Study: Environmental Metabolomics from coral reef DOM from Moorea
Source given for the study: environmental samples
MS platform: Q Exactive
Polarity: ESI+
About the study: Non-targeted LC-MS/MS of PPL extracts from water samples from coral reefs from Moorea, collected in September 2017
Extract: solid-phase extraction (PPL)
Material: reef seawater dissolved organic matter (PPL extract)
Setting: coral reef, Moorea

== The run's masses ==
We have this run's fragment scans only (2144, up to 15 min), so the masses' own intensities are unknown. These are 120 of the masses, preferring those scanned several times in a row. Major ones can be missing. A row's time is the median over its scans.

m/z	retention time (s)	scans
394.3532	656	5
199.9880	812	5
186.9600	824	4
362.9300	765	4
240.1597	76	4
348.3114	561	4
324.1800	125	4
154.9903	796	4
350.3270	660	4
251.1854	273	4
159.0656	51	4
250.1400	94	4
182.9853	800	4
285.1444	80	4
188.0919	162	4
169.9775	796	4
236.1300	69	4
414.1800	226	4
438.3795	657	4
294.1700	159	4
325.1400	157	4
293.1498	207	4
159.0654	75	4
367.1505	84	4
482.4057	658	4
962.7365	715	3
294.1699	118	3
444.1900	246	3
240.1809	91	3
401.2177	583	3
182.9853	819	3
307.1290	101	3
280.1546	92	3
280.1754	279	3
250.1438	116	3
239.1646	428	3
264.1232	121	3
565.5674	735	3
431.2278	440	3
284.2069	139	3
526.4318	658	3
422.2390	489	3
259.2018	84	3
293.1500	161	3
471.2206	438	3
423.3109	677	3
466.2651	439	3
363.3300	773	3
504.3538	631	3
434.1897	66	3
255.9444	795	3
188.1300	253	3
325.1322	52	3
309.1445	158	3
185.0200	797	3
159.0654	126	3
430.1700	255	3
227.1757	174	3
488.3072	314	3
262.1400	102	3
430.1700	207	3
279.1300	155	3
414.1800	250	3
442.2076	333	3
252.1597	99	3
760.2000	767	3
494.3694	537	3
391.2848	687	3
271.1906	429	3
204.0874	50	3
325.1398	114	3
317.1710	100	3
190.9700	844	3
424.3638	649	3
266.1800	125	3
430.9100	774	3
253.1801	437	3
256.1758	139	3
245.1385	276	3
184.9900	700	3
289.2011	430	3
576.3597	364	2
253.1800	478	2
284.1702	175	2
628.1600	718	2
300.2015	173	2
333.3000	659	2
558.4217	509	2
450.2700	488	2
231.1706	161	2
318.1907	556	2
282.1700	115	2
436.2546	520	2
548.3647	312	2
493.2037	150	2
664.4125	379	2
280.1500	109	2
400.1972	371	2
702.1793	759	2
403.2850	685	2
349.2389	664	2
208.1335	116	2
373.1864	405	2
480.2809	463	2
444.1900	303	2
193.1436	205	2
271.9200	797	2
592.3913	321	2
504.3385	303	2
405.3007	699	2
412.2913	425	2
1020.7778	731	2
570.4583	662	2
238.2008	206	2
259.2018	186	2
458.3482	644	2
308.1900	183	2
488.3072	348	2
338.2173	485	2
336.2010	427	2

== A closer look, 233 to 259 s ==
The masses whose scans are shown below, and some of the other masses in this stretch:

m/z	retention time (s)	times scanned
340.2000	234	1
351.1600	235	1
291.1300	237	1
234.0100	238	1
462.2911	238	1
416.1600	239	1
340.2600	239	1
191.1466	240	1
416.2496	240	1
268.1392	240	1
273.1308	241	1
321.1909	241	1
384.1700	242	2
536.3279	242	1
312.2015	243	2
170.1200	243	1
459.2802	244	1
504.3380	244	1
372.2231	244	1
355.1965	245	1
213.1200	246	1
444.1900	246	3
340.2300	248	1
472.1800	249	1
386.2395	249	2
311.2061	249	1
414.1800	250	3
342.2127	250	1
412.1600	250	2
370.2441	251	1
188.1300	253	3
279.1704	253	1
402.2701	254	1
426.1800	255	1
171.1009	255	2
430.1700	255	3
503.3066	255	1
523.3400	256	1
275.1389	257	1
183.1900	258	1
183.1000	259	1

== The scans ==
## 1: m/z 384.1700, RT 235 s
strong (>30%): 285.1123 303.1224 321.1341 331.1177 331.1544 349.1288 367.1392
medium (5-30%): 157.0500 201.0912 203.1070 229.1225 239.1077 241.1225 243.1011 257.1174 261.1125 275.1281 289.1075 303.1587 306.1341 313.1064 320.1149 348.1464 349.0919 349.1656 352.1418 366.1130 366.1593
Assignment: Reads as metal adduct ion.

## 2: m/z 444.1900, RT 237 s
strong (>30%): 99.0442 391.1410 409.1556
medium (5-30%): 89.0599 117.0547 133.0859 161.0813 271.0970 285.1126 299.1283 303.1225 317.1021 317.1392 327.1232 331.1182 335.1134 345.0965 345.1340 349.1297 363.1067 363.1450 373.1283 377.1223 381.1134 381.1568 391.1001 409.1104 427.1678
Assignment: Small ions: 161.0813 C7H13O4+, 133.0859 C6H13O3+, 117.0547 C5H9O3+, 99.0442 C5H7O2+, 89.0599 C4H9O2+. Formula: undetermined. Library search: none.

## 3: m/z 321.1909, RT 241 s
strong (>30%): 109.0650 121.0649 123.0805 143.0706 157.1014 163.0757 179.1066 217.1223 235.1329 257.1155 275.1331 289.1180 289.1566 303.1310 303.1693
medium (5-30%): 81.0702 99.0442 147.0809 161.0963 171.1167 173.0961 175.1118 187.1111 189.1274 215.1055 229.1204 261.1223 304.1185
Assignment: Small ions: 143.0706 C7H11O3+, 121.0649 C8H9O+, 109.0650 C7H9O+, 99.0442 C5H7O2+, 81.0702 C6H9+. Formula: undetermined. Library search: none.

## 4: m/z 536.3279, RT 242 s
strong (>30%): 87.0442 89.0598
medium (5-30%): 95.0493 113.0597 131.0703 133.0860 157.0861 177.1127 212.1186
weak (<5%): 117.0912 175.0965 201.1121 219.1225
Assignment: Likely formula C22H46O13 ([M+NH4]+, ion C22H50NO13+). Class: Organooxygen compounds.
Peak assignments: 87.0442 C4H7O2+; 89.0598 C4H9O2+; 95.0493 C6H7O+; 113.0597 C6H9O2+; 131.0703 C6H11O3+; 133.0860 C6H13O3+; 157.0861 C8H13O3+; 177.1127 C8H17O4+

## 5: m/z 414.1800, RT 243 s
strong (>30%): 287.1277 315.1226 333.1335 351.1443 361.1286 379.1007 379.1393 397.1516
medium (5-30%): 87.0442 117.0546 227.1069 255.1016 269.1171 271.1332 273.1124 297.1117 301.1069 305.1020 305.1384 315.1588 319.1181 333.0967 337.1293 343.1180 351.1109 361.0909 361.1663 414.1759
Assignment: Reads as metal adduct ion.

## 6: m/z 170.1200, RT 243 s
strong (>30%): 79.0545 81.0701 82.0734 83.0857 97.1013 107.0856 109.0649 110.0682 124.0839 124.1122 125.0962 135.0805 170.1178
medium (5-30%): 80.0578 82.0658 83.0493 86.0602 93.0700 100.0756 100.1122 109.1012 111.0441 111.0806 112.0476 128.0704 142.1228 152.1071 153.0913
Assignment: Likely formula C9H15NO2 ([M+H]+, ion C9H16NO2+).
Peak assignments: 79.0545 C6H7+ (C3H9NO2 lost); 81.0701 C6H9+ (C3H7NO2 lost); 82.0658 C5H8N+ (C4H8O2 lost); 83.0493 C5H7O+ (C4H9NO lost); 83.0857 C6H11+ (C3H5NO2 lost); 86.0602 C4H8NO+ (C5H8O lost); 93.0700 C7H9+ (C2H7NO2 lost); 97.1013 C7H13+ (C2H3NO2 lost); 100.0756 C5H10NO+ (C4H6O lost); 100.1122 C6H14N+ (C3H2O2 lost); 107.0856 C8H11+ (CH5NO2 lost); 109.0649 C7H9O+ (C2H7NO lost); 109.1012 C8H13+ (CH3NO2 lost); 111.0441 C6H7O2+ (C3H9N lost); 111.0806 C7H11O+ (C2H5NO lost); 124.1122 C8H14N+ (CH2O2 lost); 125.0962 C8H13O+ (CH3NO lost); 128.0704 C6H10NO2+ (C3H6 lost); 135.0805 C9H11O+ (H2O + NH3 lost); 142.1228 C8H16NO+ (CO lost); 152.1071 C9H14NO+ (H2O lost); 153.0913 C9H13O2+ (NH3 lost); 170.1178 precursor

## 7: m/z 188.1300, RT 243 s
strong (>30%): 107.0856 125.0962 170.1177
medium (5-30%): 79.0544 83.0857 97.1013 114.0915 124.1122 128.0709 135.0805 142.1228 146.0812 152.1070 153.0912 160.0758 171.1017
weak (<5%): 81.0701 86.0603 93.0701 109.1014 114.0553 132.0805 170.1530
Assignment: Likely formula C9H17NO3 ([M+H]+, ion C9H18NO3+).
Candidates for C9H17NO3 [M+H]+, with the chance of each: 8-amino-7-oxononanoic acid, CC(N)C(=O)CCCCCC(=O)O, p=0.06; 9-amino-9-oxononanoic acid, NC(=O)CCCCCCCC(=O)O, p=0.06; not listed, p=0.88
Peak assignments: 79.0544 C6H7+; 83.0857 C6H11+ (C3H7NO3 lost); 93.0701 C7H9+; 97.1013 C7H13+ (C2H5NO3 lost); 107.0856 C8H11+; 114.0915 C6H12NO+ (C3H6O2 lost); 124.1122 C8H14N+ (CH2O2 + H2O lost); 125.0962 C8H13O+ (CH5NO2 lost); 128.0709 C6H10NO2+ (C3H8O lost); 135.0805 C9H11O+ (2 H2O + NH3 lost); 142.1228 C8H16NO+ (CH2O2 lost); 146.0812 C6H12NO3+ (C3H6 lost); 152.1070 C9H14NO+ (2 H2O lost); 153.0912 C9H13O2+ (H2O + NH3 lost); 170.1177 C9H16NO2+ (H2O lost); 171.1017 C9H15O3+ (NH3 lost)

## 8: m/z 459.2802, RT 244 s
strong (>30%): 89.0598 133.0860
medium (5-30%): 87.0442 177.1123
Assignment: Likely decaethylene glycol, OCCOCCOCCOCCOCCOCCOCCOCCOCCOCCO (C20H42O11, [M+H]+). Class: Organooxygen compounds.
Candidates for C20H42O11 [M+H]+, with the chance of each: decaethylene glycol, OCCOCCOCCOCCOCCOCCOCCOCCOCCOCCO, p=0.73; not listed, p=0.27
Peak assignments: 87.0442 C4H7O2+; 89.0598 C4H9O2+ (*CCOCCO); 133.0860 C6H13O3+ (*CCOCCOCCO); 177.1123 C8H17O4+ (*CCOCCOCCOCCO)

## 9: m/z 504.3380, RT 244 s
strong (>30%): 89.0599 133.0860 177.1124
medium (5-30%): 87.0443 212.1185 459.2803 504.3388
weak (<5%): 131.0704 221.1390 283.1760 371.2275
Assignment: [M+NH4]+ of C22H46O11; best candidate, uncertain: CCOCCOCCOCCOCCOCCOCCOCCOCCOCCOCCO. Class: Organooxygen compounds.
Candidates for C22H46O11 [M+NH4]+, with the chance of each: CCOCCOCCOCCOCCOCCOCCOCCOCCOCCOCCO, p=0.64; OCCOCCOCCOCCOCCCCOCCOCCOCCOCCOCCO, p=0.03; not listed, p=0.33
Peak assignments: 87.0443 C4H7O2+; 89.0599 C4H9O2+; 133.0860 C6H13O3+; 177.1124 C8H17O4+; 221.1390 C10H21O5+; 459.2803 C20H43O11+ (C2H7N lost); 504.3388 precursor

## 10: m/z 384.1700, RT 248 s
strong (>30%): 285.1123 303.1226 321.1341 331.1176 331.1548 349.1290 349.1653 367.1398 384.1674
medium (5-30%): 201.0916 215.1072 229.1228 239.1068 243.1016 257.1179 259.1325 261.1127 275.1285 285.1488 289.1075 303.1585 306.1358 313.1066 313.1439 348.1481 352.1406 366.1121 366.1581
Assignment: Reads as metal adduct ion.

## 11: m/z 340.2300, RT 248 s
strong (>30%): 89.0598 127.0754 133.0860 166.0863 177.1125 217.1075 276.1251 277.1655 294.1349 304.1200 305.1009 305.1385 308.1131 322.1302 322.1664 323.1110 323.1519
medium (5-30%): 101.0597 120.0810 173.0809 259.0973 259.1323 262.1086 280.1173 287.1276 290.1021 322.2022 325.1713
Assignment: Small ions: 133.0860 C6H13O3+, 127.0754 C7H11O2+, 120.0810 C8H10N+, 101.0597 C5H9O2+, 89.0598 C4H9O2+. Formula: undetermined. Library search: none.

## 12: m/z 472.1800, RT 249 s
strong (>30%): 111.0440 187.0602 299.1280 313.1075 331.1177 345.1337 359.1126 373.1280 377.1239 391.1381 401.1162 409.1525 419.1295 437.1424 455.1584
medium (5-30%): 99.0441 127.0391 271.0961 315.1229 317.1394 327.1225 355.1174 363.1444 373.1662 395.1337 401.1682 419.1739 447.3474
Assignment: Composition C21H30NO11+; not identified further.
Peak assignments: 99.0441 C5H7O2+; 111.0440 C6H7O2+; 127.0391 C6H7O3+; 187.0602 C8H11O5+; 299.1280 C18H19O4+; 313.1075 C18H17O5+; 315.1229 C18H19O5+; 317.1394 C18H21O5+ (C3H9NO6 lost); 327.1225 C19H19O5+; 331.1177 C18H19O6+; 345.1337 C19H21O6+; 355.1174 C20H19O6+; 359.1126 C19H19O7+; 363.1444 C19H23O7+ (C2H7NO4 lost); 373.1280 C20H21O7+; 377.1239 C19H21O8+; 391.1381 C20H23O8+; 395.1337 C19H23O9+ (C2H7NO2 lost); 401.1682 C18H27NO9+•

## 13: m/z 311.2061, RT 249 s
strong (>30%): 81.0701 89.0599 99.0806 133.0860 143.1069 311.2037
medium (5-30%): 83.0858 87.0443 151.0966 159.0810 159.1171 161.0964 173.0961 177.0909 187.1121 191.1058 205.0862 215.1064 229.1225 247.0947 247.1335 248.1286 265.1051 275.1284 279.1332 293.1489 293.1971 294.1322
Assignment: Ranked ion formulas (unconfirmed): C14H31O7+ 0.69. If right, neutral C14H30O7, [M+H]+. Assuming C14H31O7+: assigned ions: 293.1971 C14H29O6+, 161.0964 C11H13O+, 159.1171 C12H15+, 159.0810 C11H11O+, 151.0966 C6H15O4+, 143.1069 C8H15O2+, 133.0860 C6H13O3+, 99.0806 C6H11O+, 89.0599 C4H9O2+, 87.0443 C4H7O2+, 83.0858 C6H11+, 81.0701 C6H9+. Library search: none.

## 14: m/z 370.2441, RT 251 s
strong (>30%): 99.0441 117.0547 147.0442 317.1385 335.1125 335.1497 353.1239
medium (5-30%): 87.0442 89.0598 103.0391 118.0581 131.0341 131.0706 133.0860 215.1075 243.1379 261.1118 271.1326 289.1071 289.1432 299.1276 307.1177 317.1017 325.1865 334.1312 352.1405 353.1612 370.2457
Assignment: Composition C16H36NO8+; not identified further. A better scan would help confirm this.

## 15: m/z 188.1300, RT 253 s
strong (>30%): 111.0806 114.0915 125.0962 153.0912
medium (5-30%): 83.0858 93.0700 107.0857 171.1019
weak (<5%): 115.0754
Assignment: Small ions: 171.1019 C9H15O3+, 125.0962 C8H13O+, 114.0915 C6H12NO+, 111.0806 C7H11O+, 83.0858 C6H11+. Formula: undetermined. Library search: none.

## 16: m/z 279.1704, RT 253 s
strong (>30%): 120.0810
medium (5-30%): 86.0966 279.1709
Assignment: Tentatively H-Phe-Leu-OH, CC(C)CC(NC(=O)C(N)Cc1ccccc1)C(=O)O or a related isomer (C15H22N2O3, [M+H]+). Class: Carboxylic acids and derivatives.
Peak assignments: 86.0966 C5H12N+ (C10H11NO3 lost); 120.0810 C8H10N+ (C7H13NO3 lost); 279.1709 precursor

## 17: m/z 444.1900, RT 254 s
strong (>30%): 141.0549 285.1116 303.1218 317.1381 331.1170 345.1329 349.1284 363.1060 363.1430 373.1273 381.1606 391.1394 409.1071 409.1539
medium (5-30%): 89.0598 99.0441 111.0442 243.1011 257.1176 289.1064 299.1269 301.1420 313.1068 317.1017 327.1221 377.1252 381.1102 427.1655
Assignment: Losses from the precursor: H2O + NH3 to 409.1539. Small ions: 141.0549 C7H9O3+, 111.0442 C6H7O2+, 99.0441 C5H7O2+, 89.0598 C4H9O2+. Formula: undetermined. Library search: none.

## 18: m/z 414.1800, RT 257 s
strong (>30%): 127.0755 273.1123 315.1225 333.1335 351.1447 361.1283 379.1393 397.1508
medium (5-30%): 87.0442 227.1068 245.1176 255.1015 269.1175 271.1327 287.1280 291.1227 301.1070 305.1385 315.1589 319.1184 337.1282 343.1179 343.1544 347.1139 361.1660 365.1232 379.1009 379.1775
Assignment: Reads as metal adduct ion.

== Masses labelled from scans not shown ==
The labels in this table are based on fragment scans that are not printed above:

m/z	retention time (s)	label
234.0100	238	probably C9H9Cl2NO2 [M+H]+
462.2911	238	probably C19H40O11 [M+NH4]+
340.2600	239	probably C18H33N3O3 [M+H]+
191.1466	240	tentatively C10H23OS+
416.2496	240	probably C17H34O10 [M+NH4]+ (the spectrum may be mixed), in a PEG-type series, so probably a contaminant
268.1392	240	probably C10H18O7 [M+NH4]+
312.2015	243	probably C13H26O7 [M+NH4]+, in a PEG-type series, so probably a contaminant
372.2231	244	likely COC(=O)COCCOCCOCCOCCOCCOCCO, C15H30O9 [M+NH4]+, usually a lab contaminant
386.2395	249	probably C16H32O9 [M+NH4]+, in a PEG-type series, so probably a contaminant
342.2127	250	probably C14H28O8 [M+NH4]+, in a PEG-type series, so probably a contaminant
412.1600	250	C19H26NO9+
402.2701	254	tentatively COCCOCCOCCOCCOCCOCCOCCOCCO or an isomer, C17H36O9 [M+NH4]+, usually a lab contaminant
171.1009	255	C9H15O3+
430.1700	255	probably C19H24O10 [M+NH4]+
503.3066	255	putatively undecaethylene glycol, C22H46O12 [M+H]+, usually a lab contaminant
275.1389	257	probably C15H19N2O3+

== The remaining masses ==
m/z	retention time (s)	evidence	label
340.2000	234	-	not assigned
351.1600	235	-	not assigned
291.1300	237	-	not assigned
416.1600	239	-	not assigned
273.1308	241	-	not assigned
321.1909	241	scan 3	not assigned
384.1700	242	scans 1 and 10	probably a metal adduct ion
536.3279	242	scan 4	probably C22H46O13 [M+NH4]+
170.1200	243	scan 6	probably C9H15NO2 [M+H]+
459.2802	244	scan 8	likely decaethylene glycol, C20H42O11 [M+H]+, usually a lab contaminant
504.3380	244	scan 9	tentatively CCOCCOCCOCCOCCOCCOCCOCCOCCOCCOCCO, C22H46O11 [M+NH4]+, usually a lab contaminant
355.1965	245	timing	probably [M+H]+ of the molecule that gives 372.2231 (likely COC(=O)COCCOCCOCCOCCOCCOCCO), usually a lab contaminant
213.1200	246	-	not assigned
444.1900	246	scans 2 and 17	not assigned
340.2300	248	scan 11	not assigned
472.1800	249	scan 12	C21H30NO11+
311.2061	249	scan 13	not assigned
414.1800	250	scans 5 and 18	probably a metal adduct ion
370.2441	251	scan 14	probably C16H36NO8+
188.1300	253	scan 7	probably C9H17NO3 [M+H]+
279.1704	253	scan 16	tentatively H-Phe-Leu-OH or an isomer, C15H22N2O3 [M+H]+
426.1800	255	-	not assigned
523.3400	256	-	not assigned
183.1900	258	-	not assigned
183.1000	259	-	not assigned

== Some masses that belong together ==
- At 244 s, 2 masses probably come from one molecule, likely COC(=O)COCCOCCOCCOCCOCCOCCO (C15H30O9), usually a lab contaminant: 372.2231 [M+NH4]+ and 355.1965 [M+H]+.